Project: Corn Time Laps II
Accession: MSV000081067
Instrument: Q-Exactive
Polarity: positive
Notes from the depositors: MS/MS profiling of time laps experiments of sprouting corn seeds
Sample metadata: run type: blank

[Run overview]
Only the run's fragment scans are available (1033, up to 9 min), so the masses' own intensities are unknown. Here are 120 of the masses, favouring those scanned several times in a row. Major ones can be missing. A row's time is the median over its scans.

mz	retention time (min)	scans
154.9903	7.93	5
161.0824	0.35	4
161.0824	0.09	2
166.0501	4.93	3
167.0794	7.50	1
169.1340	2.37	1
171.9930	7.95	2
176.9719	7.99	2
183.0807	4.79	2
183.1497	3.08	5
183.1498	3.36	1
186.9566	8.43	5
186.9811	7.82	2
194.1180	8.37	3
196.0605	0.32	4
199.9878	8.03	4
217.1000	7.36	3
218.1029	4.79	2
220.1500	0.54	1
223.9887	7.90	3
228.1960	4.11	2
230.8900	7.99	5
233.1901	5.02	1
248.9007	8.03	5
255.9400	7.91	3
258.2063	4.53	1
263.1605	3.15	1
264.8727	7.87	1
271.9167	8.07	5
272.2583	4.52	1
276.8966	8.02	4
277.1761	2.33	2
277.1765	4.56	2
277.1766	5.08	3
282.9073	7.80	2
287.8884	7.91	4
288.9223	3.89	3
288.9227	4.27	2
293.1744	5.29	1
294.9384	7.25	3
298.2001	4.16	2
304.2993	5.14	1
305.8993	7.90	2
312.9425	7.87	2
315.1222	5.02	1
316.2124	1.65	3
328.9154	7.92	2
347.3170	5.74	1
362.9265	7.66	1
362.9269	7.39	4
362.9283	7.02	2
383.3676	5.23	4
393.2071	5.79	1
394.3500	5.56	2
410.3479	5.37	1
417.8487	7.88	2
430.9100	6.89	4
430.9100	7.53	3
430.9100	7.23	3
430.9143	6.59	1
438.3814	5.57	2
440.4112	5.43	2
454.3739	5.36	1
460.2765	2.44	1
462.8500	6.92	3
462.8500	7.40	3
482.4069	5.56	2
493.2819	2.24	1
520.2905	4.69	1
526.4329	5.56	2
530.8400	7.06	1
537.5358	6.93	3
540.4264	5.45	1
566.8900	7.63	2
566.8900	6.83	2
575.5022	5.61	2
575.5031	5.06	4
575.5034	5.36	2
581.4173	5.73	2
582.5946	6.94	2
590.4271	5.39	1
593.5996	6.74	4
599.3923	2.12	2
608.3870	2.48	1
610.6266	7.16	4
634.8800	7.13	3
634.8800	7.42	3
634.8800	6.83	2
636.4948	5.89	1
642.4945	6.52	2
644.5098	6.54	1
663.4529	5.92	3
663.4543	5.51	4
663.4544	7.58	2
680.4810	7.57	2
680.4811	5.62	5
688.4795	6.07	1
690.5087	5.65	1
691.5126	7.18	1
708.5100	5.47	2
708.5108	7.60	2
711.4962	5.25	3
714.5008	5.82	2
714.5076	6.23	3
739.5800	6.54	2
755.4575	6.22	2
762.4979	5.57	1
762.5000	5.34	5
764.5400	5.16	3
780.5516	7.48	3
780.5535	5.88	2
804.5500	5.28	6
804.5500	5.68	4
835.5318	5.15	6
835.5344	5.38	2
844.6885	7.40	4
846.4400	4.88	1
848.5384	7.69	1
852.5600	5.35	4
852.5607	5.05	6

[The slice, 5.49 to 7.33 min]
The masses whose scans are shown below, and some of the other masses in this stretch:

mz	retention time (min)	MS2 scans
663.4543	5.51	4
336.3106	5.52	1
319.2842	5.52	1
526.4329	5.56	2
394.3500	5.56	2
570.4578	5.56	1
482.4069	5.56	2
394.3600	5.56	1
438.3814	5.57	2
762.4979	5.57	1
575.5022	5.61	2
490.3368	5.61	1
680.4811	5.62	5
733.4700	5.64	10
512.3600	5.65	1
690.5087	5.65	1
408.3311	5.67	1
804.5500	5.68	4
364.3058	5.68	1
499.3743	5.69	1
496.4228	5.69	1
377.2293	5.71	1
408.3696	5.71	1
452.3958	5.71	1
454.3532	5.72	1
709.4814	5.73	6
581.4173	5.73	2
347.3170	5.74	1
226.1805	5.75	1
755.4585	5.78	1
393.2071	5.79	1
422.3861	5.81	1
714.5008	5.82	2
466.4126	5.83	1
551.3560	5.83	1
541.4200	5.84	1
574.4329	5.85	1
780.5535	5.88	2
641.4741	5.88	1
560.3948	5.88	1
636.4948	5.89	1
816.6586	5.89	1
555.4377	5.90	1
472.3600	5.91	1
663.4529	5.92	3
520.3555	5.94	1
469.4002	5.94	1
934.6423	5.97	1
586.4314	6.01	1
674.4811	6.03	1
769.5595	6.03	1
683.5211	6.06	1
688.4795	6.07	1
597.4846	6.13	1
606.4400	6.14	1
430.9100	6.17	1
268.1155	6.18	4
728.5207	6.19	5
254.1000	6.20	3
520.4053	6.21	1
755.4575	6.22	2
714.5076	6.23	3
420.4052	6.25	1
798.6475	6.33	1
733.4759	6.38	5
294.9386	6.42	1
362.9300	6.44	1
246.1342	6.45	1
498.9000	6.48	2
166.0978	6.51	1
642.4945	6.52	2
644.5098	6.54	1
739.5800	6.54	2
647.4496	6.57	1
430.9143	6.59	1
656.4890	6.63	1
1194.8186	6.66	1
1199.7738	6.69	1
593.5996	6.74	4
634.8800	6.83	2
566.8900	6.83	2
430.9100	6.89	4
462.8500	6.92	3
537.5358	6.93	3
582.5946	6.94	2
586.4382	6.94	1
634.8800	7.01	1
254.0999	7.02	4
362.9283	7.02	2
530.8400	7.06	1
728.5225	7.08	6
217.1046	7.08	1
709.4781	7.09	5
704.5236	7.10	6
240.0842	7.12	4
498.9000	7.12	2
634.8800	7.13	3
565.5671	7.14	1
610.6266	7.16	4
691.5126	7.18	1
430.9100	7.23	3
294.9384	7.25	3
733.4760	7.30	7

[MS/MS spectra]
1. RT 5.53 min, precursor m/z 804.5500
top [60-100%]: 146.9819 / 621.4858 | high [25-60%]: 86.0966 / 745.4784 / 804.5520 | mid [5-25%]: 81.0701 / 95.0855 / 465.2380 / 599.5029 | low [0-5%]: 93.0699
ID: Tentatively the lipid PC 36:4 (C44H80NO8P, [M+Na]+).
Fragment ions:
- 804.5520 = precursor
- 745.4784 = C41H71NaO8P+ (loss of C3H9N)
- 146.9819 = C2H5NaO4P+
- 95.0855 = C7H11+
- 93.0699 = C7H9+
- 86.0966 = C5H12N+
- 81.0701 = C6H9+

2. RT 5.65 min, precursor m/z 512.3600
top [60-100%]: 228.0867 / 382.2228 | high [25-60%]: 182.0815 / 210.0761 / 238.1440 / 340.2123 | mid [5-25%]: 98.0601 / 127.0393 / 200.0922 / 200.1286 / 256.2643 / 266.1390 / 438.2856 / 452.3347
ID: Likely formula C28H49NO7 ([M+H]+, ion C28H50NO7+). This scan alone may not settle the call.
Fragment ions:
- 452.3347 = C26H46NO5+ (loss of C2H4O2)
- 438.2856 = C24H40NO6+ (loss of C4H10O)
- 382.2228 = C20H32NO6+ (loss of C8H18O)
- 340.2123 = C18H30NO5+ (loss of C10H20O2)
- 266.1390 = C14H20NO4+
- 256.2643 = C16H34NO+
- 238.1440 = C13H20NO3+
- 228.0867 = C10H14NO5+
- 210.0761 = C10H12NO4+
- 200.1286 = C10H18NO3+
- 200.0922 = C9H14NO4+
- 182.0815 = C9H12NO3+
- 127.0393 = C6H7O3+
- 98.0601 = C5H8NO+

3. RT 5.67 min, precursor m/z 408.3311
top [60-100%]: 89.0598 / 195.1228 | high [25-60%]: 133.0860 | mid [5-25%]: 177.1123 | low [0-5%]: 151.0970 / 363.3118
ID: [M+NH4]+ of C21H42O6; a weak lead is 2-[2-[2-(2-dodecoxyethoxy)ethoxy]ethoxy]ethyl formate, CCCCCCCCCCCCOCCOCCOCCOCCOC=O or something close to it. Class: Carboxylic acids and derivatives.
Fragment ions:
- 363.3118 = C20H43O5+ (loss of CH3NO)
- 195.1228 = C8H19O5+
- 151.0970 = C6H15O4+

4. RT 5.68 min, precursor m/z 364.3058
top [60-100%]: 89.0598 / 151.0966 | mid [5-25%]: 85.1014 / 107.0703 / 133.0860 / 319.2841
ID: [M+NH4]+ of C19H38O5; a weak lead is 2-[2-(2-dodecoxyethoxy)ethoxy]ethyl formate, CCCCCCCCCCCCOCCOCCOCCOC=O or something close to it.
Fragment ions:
- 319.2841 = C18H39O4+ (loss of CH3NO)
- 151.0966 = C6H15O4+
- 107.0703 = C4H11O3+
- 85.1014 = C6H13+

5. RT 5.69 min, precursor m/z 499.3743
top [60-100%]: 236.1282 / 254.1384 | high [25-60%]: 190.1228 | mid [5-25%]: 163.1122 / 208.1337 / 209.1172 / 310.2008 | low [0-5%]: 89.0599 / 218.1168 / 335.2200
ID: Ion formula probably C27H51N2O6+.
Fragment ions:
- 335.2200 = C15H31N2O6+ (loss of C12H20)
- 310.2008 = C17H28NO4+ (loss of C10H23NO2)
- 254.1384 = C13H20NO4+
- 236.1282 = C13H18NO3+
- 218.1168 = C13H16NO2+
- 209.1172 = C12H17O3+
- 208.1337 = C12H18NO2+
- 190.1228 = C12H16NO+
- 163.1122 = C11H15O+

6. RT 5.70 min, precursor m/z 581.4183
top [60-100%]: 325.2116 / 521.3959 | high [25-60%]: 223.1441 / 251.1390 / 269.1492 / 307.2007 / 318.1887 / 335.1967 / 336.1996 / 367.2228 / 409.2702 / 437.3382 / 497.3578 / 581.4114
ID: Losses from the precursor: C2H4O2 to 521.3959. Ranked ion formulas (unconfirmed): C32H57N2O7+ 0.10. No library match.

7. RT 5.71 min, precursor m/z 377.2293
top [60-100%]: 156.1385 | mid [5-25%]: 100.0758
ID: Ranked ion formulas (unconfirmed): C17H33N2O7+ 0.12. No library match.

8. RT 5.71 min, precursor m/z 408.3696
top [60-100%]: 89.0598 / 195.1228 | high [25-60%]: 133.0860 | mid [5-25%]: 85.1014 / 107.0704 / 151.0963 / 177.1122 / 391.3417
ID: [M+NH4]+ of C22H46O5; a weak lead is 2-[2-[2-(2-tetradecoxyethoxy)ethoxy]ethoxy]ethanol, CCCCCCCCCCCCCCOCCOCCOCCOCCO or something close to it. Class: Organooxygen compounds.
Fragment ions:
- 391.3417 = C22H47O5+ (loss of NH3)
- 195.1228 = C8H19O5+
- 151.0963 = C6H15O4+
- 107.0704 = C4H11O3+
- 85.1014 = C6H13+

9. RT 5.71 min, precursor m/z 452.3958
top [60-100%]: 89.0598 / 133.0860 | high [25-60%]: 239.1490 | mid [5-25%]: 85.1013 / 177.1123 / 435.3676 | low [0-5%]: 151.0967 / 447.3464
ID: Likely CCCCCCCCCCCCCCOCCOCCOCCOCCOCCO or a close isomer (C24H50O6, [M+NH4]+). Class: Organooxygen compounds.
Fragment ions:
- 435.3676 = C24H51O6+ (loss of NH3)
- 239.1490 = C10H23O6+
- 151.0967 = C6H15O4+
- 85.1013 = C6H13+

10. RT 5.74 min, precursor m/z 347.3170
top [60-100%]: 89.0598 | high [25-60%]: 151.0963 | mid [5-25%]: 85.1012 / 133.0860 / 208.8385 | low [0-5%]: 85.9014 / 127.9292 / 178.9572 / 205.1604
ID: [M+H]+ of C20H42O4; a weak lead is 2-[2-(2-tetradecoxyethoxy)ethoxy]ethanol, CCCCCCCCCCCCCCOCCOCCOCCO or something close to it.
Fragment ions:
- 151.0963 = C6H15O4+ (loss of C14H28)
- 85.1012 = C6H13+

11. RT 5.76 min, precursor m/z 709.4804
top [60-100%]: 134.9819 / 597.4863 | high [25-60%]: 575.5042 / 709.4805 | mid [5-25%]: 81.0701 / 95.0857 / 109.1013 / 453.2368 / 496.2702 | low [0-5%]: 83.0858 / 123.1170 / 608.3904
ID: Likely formula C38H71O8P ([M+Na]+, ion C38H71NaO8P+). Class: Glycerophospholipids.
Fragment ions:
- 709.4805 = precursor
- 453.2368 = C22H39NaO6P+
- 134.9819 = CH5NaO4P+
- 123.1170 = C9H15+
- 109.1013 = C8H13+
- 95.0857 = C7H11+
- 83.0858 = C6H11+
- 81.0701 = C6H9+

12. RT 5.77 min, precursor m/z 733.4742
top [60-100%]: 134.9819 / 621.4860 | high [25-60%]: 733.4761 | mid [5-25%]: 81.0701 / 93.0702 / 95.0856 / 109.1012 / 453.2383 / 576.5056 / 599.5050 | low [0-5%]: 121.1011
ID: Ion formula probably C40H71NaO8P+. Class: Glycerophospholipids.
Fragment ions:
- 733.4761 = precursor
- 134.9819 = CH5NaO4P+
- 121.1011 = C9H13+
- 109.1012 = C8H13+
- 95.0856 = C7H11+
- 93.0702 = C7H9+
- 81.0701 = C6H9+

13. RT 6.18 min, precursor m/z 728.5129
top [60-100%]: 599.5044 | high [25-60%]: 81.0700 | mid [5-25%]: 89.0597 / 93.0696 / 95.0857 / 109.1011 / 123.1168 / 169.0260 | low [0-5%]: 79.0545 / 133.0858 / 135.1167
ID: Fragments with one fitting formula: 123.1168 C9H15+, 95.0857 C7H11+, 89.0597 C4H9O2+, 81.0700 C6H9+. Ranked ion formulas (unconfirmed): C43H70NO8+ 0.20. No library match.

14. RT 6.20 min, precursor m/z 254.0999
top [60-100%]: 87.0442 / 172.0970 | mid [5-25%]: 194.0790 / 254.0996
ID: Tentatively 2-[acetyl(2-acetyloxyethyl)amino]ethyl acetate, CC(=O)OCCN(CCOC(C)=O)C(C)=O (C10H17NO5, [M+Na]+). Class: Carboxylic acids and derivatives.
Possible structures for C10H17NO5 [M+Na]+ (probability):
- 0.65 2-[acetyl(2-acetyloxyethyl)amino]ethyl acetate, CC(=O)OCCN(CCOC(C)=O)C(C)=O
- 0.35 none of these
Fragment ions:
- 254.0996 = precursor
- 194.0790 = C8H13NNaO3+ (loss of C2H4O2)
- 172.0970 = C8H14NO3+ (loss of C2H3NaO2)
- 87.0442 = C4H7O2+ (loss of C6H10NNaO3)

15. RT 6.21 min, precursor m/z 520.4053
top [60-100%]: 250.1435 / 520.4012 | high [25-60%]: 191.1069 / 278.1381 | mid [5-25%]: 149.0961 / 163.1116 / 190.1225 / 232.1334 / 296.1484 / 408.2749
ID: Ranked ion formulas (unconfirmed): C28H58NO5S+ 0.12. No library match.

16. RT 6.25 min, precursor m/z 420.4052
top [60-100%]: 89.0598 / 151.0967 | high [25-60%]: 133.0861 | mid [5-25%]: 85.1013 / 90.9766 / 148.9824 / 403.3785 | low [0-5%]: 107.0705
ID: [M+NH4]+ of C24H50O4; a weak lead is 2-[2-(2-octadecoxyethoxy)ethoxy]ethanol, CCCCCCCCCCCCCCCCCCOCCOCCOCCO or something close to it. Class: Organooxygen compounds.
Fragment ions:
- 403.3785 = C24H51O4+ (loss of NH3)
- 151.0967 = C6H15O4+
- 107.0705 = C4H11O3+
- 85.1013 = C6H13+

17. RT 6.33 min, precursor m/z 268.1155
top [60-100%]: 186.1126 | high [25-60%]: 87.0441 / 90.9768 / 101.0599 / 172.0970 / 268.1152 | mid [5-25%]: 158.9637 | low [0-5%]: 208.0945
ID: Likely formula C11H19NO5 ([M+Na]+, ion C11H19NNaO5+). Class: Carboxylic acids and derivatives. This ion alone may not settle the call.
Fragment ions:
- 268.1152 = precursor
- 208.0945 = C9H15NNaO3+ (loss of C2H4O2)
- 186.1126 = C9H16NO3+ (loss of C2H3NaO2)
- 172.0970 = C8H14NO3+ (loss of C3H5NaO2)
- 101.0599 = C5H9O2+ (loss of C6H10NNaO3)
- 87.0441 = C4H7O2+ (loss of C7H12NNaO3)

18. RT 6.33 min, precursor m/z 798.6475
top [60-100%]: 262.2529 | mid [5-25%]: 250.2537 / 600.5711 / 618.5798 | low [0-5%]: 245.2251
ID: Tentatively the lipid HexCer 40:2;O3 (C46H87NO9, [M+H]+). This scan alone may not settle the call.
Fragment ions:
- 618.5798 = C40H76NO3+ (loss of C6H12O6)
- 600.5711 = C40H74NO2+ (loss of C6H14O7)
- 262.2529 = C18H32N+
- 250.2537 = C17H32N+
- 245.2251 = C18H29+

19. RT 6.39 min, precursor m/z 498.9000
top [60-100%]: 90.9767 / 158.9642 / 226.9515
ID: Likely salt cluster ion.

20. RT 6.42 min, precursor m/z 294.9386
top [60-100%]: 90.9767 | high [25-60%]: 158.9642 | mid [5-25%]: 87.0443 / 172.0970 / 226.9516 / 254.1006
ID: Likely salt cluster ion.

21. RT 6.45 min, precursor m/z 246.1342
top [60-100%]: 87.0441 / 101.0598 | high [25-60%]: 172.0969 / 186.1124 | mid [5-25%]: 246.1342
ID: Likely formula C11H19NO5 ([M+H]+, ion C11H20NO5+).
Fragment ions:
- 246.1342 = precursor
- 186.1124 = C9H16NO3+ (loss of C2H4O2)
- 172.0969 = C8H14NO3+ (loss of C3H6O2)
- 101.0598 = C5H9O2+ (loss of C6H11NO3)
- 87.0441 = C4H7O2+ (loss of C7H13NO3)

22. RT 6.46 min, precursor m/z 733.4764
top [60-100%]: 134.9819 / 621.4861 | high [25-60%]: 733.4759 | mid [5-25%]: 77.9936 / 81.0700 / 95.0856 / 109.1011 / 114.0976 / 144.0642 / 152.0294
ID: Ion formula probably C40H71NaO8P+.
Fragment ions:
- 733.4759 = precursor
- 134.9819 = CH5NaO4P+
- 109.1011 = C8H13+
- 95.0856 = C7H11+
- 81.0700 = C6H9+

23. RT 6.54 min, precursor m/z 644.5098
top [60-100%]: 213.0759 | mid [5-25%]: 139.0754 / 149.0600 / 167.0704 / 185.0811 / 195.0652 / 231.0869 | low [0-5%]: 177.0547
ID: Likely formula C36H66O8 ([M+NH4]+, ion C36H70NO8+).
Fragment ions:
- 231.0869 = C10H15O6+
- 213.0759 = C10H13O5+
- 195.0652 = C10H11O4+
- 185.0811 = C9H13O4+
- 177.0547 = C10H9O3+
- 167.0704 = C9H11O3+
- 149.0600 = C9H9O2+
- 139.0754 = C8H11O2+

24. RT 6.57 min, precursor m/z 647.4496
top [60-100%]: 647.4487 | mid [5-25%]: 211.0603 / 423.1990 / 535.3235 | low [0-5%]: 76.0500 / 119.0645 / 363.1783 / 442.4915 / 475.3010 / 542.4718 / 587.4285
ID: Likely formula C36H64O8 ([M+Na]+, ion C36H64NaO8+). Class: Carboxylic acids and derivatives.
Fragment ions:
- 647.4487 = precursor
- 587.4285 = C34H60NaO6+ (loss of C2H4O2)
- 535.3235 = C28H48NaO8+ (loss of C8H16)
- 475.3010 = C26H44NaO6+ (loss of C10H20O2)
- 423.1990 = C20H32NaO8+
- 363.1783 = C18H28NaO6+
- 211.0603 = C10H11O5+

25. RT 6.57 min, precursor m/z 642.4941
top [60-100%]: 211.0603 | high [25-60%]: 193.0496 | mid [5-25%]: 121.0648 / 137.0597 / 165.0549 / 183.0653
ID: Elutes with scan 24, and together they fit one molecule, C36H64O8, as [M+Na]+ there and [M+NH4]+ here. [M+NH4]+ of C36H64O8; a weak lead is 4,6-bis(tridecoxycarbonyl)cyclohexane-1,3-dicarboxylic acid, CCCCCCCCCCCCCOC(=O)C1CC(C(=O)OCCCCCCCCCCCCC)C(C(=O)O)CC1C(=O)O or something close to it.
Fragment ions:
- 211.0603 = C10H11O5+
- 193.0496 = C10H9O4+
- 183.0653 = C9H11O4+
- 165.0549 = C9H9O3+
- 137.0597 = C8H9O2+
- 121.0648 = C8H9O+

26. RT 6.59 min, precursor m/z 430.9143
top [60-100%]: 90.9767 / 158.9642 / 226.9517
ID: Likely salt cluster ion.

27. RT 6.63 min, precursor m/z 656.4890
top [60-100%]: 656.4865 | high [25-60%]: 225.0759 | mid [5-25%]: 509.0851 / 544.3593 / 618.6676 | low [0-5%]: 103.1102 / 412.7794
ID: Ion formula probably C39H68NaO6+. The selected precursor is its M+1 isotope peak.

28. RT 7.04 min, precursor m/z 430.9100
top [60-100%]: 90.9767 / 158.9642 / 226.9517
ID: Likely salt cluster ion.

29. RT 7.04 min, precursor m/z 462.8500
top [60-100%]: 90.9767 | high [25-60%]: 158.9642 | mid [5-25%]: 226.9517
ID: Reads as salt cluster ion (C4H8O10Cl2Na6K+).

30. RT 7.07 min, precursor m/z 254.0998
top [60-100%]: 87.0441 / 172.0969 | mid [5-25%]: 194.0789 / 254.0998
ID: Tentatively 2-[acetyl(2-acetyloxyethyl)amino]ethyl acetate, CC(=O)OCCN(CCOC(C)=O)C(C)=O (C10H17NO5, [M+Na]+). Class: Carboxylic acids and derivatives.
Possible structures for C10H17NO5 [M+Na]+ (probability):
- 0.65 2-[acetyl(2-acetyloxyethyl)amino]ethyl acetate, CC(=O)OCCN(CCOC(C)=O)C(C)=O
- 0.35 none of these
Fragment ions:
- 254.0998 = precursor
- 194.0789 = C8H13NNaO3+ (loss of C2H4O2)
- 172.0969 = C8H14NO3+ (loss of C2H3NaO2)
- 87.0441 = C4H7O2+ (loss of C6H10NNaO3)

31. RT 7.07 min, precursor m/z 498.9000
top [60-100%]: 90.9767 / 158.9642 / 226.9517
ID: Likely salt cluster ion.

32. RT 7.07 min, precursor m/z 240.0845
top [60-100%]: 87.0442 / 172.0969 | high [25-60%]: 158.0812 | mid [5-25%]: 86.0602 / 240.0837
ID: Likely formula C9H15NO5 ([M+Na]+, ion C9H15NNaO5+). Class: Carboxylic acids and derivatives. This ion alone may not settle the call.
Fragment ions:
- 240.0837 = precursor
- 172.0969 = C8H14NO3+ (loss of CHNaO2)
- 158.0812 = C7H12NO3+ (loss of C2H3NaO2)
- 87.0442 = C4H7O2+ (loss of C5H8NNaO3)
- 86.0602 = C4H8NO+ (loss of C5H7NaO4)

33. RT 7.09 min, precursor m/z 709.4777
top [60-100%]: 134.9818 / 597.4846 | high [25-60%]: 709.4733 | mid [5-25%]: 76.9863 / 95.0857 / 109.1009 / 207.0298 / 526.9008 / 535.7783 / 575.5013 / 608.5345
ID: [M+Na]+ of C38H71O8P; a weak lead is CCCCCC=CCC=CCCCCCCCC(=O)OC(COC(=O)CCCCCCCCCCCCCCC)COP(=O)(O)OC or something close to it. This scan alone may not settle the call.
Fragment ions:
- 709.4733 = precursor
- 207.0298 = C10H7O5+
- 134.9818 = CH5NaO4P+
- 109.1009 = C8H13+
- 95.0857 = C7H11+

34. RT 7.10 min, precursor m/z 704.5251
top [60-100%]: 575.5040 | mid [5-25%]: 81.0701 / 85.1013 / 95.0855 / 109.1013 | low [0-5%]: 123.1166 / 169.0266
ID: [M+NH4]+ of C38H71O8P; a weak lead is CCCCCC=CCC=CCCCCCCCC(=O)OC(COC(=O)CCCCCCCCCCCCCCC)COP(=O)(O)OC or something close to it. Class: Glycerophospholipids.
Fragment ions:
- 575.5040 = C37H67O4+
- 169.0266 = C4H10O5P+
- 123.1166 = C9H15+
- 109.1013 = C8H13+
- 95.0855 = C7H11+
- 85.1013 = C6H13+
- 81.0701 = C6H9+

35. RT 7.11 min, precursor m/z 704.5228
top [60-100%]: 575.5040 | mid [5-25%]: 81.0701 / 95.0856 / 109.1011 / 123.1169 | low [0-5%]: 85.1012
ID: [M+NH4]+ of C38H71O8P; a weak lead is CCCCCC=CCC=CCCCCCCCC(=O)OC(COC(=O)CCCCCCCCCCCCCCC)COP(=O)(O)OC or something close to it.
Fragment ions:
- 575.5040 = C37H67O4+
- 123.1169 = C9H15+
- 109.1011 = C8H13+
- 95.0856 = C7H11+
- 85.1012 = C6H13+
- 81.0701 = C6H9+

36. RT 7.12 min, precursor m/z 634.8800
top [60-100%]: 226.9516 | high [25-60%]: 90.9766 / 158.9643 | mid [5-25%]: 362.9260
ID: Likely salt cluster ion.

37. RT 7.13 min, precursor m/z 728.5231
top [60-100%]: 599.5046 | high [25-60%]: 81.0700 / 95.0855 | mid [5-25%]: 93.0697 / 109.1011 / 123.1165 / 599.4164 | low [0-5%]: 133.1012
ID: Likely CCCCCC=CCC=CCCCCCCCC(=O)OCC(COP(=O)(O)OC)OC(=O)CCCCCCCC=CCC=CCCCCC or a close isomer (C40H71O8P, [M+NH4]+).
Fragment ions:
- 599.5046 = C39H67O4+
- 133.1012 = C10H13+
- 123.1165 = C9H15+
- 109.1011 = C8H13+
- 95.0855 = C7H11+
- 93.0697 = C7H9+
- 81.0700 = C6H9+

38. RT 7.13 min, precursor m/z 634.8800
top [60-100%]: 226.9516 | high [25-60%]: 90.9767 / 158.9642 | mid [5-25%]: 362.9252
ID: Likely salt cluster ion.

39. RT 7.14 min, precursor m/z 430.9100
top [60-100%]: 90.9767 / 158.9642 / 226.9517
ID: Likely salt cluster ion.

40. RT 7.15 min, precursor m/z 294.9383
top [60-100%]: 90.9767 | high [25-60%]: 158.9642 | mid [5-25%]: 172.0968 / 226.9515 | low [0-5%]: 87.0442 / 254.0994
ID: Likely salt cluster ion.

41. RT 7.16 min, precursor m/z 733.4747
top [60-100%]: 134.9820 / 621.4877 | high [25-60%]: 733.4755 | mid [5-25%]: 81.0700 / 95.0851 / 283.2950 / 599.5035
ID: Ion formula probably C40H71NaO8P+. This scan alone may not settle the call.

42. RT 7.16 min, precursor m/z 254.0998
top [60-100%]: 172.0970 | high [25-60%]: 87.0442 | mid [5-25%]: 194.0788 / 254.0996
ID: Tentatively 2-[acetyl(2-acetyloxyethyl)amino]ethyl acetate, CC(=O)OCCN(CCOC(C)=O)C(C)=O (C10H17NO5, [M+Na]+).
Possible structures for C10H17NO5 [M+Na]+ (probability):
- 0.65 2-[acetyl(2-acetyloxyethyl)amino]ethyl acetate, CC(=O)OCCN(CCOC(C)=O)C(C)=O
- 0.35 none of these
Fragment ions:
- 254.0996 = precursor
- 194.0788 = C8H13NNaO3+ (loss of C2H4O2)
- 172.0970 = C8H14NO3+ (loss of C2H3NaO2)
- 87.0442 = C4H7O2+ (loss of C6H10NNaO3)

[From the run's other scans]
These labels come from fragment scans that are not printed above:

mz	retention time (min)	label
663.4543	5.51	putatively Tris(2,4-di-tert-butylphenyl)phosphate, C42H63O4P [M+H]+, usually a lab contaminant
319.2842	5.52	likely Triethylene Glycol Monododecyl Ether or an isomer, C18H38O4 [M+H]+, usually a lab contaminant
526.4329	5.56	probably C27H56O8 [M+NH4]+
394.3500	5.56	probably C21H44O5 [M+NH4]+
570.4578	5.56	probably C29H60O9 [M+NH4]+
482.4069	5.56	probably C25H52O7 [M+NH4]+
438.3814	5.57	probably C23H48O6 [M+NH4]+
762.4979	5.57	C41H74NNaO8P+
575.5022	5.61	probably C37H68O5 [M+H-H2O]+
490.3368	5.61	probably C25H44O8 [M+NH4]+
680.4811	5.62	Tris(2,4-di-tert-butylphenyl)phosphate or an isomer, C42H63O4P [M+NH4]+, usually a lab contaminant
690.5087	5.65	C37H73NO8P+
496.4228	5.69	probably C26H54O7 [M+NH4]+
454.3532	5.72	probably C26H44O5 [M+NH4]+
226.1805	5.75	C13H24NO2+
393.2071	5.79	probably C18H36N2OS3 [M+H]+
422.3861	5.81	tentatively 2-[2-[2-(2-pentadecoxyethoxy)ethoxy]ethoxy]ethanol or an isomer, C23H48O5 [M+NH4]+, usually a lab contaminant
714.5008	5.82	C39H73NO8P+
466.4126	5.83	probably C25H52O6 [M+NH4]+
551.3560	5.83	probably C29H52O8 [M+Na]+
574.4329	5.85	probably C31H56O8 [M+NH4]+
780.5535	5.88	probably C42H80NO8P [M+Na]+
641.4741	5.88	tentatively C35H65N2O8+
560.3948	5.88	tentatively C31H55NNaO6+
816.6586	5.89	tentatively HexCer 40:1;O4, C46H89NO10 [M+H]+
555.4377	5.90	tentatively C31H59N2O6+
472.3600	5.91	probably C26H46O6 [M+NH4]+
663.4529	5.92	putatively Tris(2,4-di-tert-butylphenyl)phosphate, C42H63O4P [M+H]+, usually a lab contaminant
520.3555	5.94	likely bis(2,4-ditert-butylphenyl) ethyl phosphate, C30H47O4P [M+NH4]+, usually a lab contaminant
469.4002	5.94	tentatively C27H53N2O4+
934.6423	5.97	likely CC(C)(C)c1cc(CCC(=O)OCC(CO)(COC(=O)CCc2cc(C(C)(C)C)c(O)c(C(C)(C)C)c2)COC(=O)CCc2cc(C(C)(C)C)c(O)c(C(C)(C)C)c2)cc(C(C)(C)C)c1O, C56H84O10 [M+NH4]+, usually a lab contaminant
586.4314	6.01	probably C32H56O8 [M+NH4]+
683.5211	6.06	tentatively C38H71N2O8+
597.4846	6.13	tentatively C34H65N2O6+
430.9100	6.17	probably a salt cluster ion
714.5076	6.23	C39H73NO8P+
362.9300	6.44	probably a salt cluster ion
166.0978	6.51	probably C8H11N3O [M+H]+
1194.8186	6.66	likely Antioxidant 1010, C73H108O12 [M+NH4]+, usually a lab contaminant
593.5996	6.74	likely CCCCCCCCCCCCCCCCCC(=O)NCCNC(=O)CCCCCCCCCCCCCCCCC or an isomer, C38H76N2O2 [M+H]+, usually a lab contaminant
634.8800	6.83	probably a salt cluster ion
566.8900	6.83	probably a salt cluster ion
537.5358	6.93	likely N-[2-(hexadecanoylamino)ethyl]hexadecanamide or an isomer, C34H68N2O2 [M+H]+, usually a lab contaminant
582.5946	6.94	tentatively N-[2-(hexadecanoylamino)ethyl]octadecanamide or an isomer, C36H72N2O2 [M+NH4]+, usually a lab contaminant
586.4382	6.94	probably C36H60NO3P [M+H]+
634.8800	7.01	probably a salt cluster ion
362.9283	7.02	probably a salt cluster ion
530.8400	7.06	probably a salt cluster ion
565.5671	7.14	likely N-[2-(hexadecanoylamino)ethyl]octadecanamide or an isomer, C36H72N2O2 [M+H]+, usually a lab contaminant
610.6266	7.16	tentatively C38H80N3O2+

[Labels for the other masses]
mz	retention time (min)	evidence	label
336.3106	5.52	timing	probably [M+NH4]+ of the molecule that gives 319.2842 (likely Triethylene Glycol Monododecyl Ether or an isomer), usually a lab contaminant
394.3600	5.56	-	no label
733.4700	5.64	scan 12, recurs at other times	tentatively C40H71NaO8P+ (perhaps background, or a peak's tail)
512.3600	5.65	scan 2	probably C28H49NO7 [M+H]+
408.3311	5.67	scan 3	tentatively 2-[2-[2-(2-dodecoxyethoxy)ethoxy]ethoxy]ethyl formate or an isomer, C21H42O6 [M+NH4]+, usually a lab contaminant
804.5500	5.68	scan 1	tentatively PC 36:4, C44H80NO8P [M+Na]+
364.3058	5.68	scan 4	tentatively 2-[2-(2-dodecoxyethoxy)ethoxy]ethyl formate or an isomer, C19H38O5 [M+NH4]+, usually a lab contaminant
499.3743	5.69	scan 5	tentatively C27H51N2O6+
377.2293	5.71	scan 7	no label
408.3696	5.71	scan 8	tentatively 2-[2-[2-(2-tetradecoxyethoxy)ethoxy]ethoxy]ethanol or an isomer, C22H46O5 [M+NH4]+, usually a lab contaminant
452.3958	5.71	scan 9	likely CCCCCCCCCCCCCCOCCOCCOCCOCCOCCO or an isomer, C24H50O6 [M+NH4]+, usually a lab contaminant
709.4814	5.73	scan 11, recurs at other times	probably C38H71O8P [M+Na]+ (perhaps background, or a peak's tail)
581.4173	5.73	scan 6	no label
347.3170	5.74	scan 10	tentatively 2-[2-(2-tetradecoxyethoxy)ethoxy]ethanol or an isomer, C20H42O4 [M+H]+, usually a lab contaminant
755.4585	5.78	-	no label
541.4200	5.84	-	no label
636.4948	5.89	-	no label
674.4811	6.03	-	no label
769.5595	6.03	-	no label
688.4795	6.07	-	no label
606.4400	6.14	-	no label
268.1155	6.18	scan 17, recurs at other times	probably C11H19NO5 [M+Na]+ (perhaps background, or a peak's tail)
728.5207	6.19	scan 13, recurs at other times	no label (perhaps background, or a peak's tail)
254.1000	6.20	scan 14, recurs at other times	tentatively 2-[acetyl(2-acetyloxyethyl)amino]ethyl acetate, C10H17NO5 [M+Na]+, usually a lab contaminant (perhaps background, or a peak's tail)
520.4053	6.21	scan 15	no label
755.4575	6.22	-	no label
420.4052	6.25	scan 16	tentatively 2-[2-(2-octadecoxyethoxy)ethoxy]ethanol or an isomer, C24H50O4 [M+NH4]+, usually a lab contaminant
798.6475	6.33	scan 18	tentatively HexCer 40:2;O3, C46H87NO9 [M+H]+
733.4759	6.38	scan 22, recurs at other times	tentatively C40H71NaO8P+ (perhaps background, or a peak's tail)
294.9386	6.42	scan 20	probably a salt cluster ion
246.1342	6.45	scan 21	probably C11H19NO5 [M+H]+
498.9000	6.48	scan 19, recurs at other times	probably a salt cluster ion (perhaps background, or a peak's tail)
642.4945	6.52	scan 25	tentatively 4,6-bis(tridecoxycarbonyl)cyclohexane-1,3-dicarboxylic acid or an isomer, C36H64O8 [M+NH4]+, usually a lab contaminant
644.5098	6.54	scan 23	probably C36H66O8 [M+NH4]+
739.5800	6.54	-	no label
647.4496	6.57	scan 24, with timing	probably [M+Na]+ of the molecule that gives 642.4945 (C36H64O8), usually a lab contaminant
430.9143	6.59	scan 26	probably a salt cluster ion
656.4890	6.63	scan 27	perhaps an isotope peak of C39H68NaO6+
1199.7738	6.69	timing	probably [M+Na]+ of the molecule that gives 1194.8186 (likely Antioxidant 1010), usually a lab contaminant
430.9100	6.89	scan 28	probably a salt cluster ion
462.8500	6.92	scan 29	probably a salt cluster ion
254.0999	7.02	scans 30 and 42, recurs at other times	tentatively 2-[acetyl(2-acetyloxyethyl)amino]ethyl acetate, C10H17NO5 [M+Na]+, usually a lab contaminant (perhaps background, or a peak's tail)
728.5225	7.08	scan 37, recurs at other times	likely CCCCCC=CCC=CCCCCCCCC(=O)OCC(COP(=O)(O)OC)OC(=O)CCCCCCCC=CCC=CCCCCC or an isomer, C40H71O8P [M+NH4]+ (perhaps background, or a peak's tail)
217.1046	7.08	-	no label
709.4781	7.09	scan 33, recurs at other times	tentatively CCCCCC=CCC=CCCCCCCCC(=O)OC(COC(=O)CCCCCCCCCCCCCCC)COP(=O)(O)OC or an isomer, C38H71O8P [M+Na]+ (perhaps background, or a peak's tail)
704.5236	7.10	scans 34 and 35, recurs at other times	tentatively CCCCCC=CCC=CCCCCCCCC(=O)OC(COC(=O)CCCCCCCCCCCCCCC)COP(=O)(O)OC or an isomer, C38H71O8P [M+NH4]+ (perhaps background, or a peak's tail)
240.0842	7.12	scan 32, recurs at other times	probably C9H15NO5 [M+Na]+ (perhaps background, or a peak's tail)
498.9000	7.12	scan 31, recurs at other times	probably a salt cluster ion (perhaps background, or a peak's tail)
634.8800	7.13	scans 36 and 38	probably a salt cluster ion
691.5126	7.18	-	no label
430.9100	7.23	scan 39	probably a salt cluster ion
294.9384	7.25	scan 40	probably a salt cluster ion
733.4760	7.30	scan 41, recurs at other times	tentatively C40H71NaO8P+ (perhaps background, or a peak's tail)

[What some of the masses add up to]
- At 5.52 min, 2 masses probably come from one molecule, likely Triethylene Glycol Monododecyl Ether or an isomer (C18H38O4), usually a lab contaminant: 319.2842 [M+H]+ and 336.3106 [M+NH4]+.
- At 6.52 min, 2 masses probably come from one molecule, tentatively 4,6-bis(tridecoxycarbonyl)cyclohexane-1,3-dicarboxylic acid or an isomer (C36H64O8), usually a lab contaminant: 642.4945 [M+NH4]+ and 647.4496 [M+Na]+.
- At 6.66 min, 2 masses probably come from one molecule, likely Antioxidant 1010 (C73H108O12), usually a lab contaminant: 1194.8186 [M+NH4]+ and 1199.7738 [M+Na]+.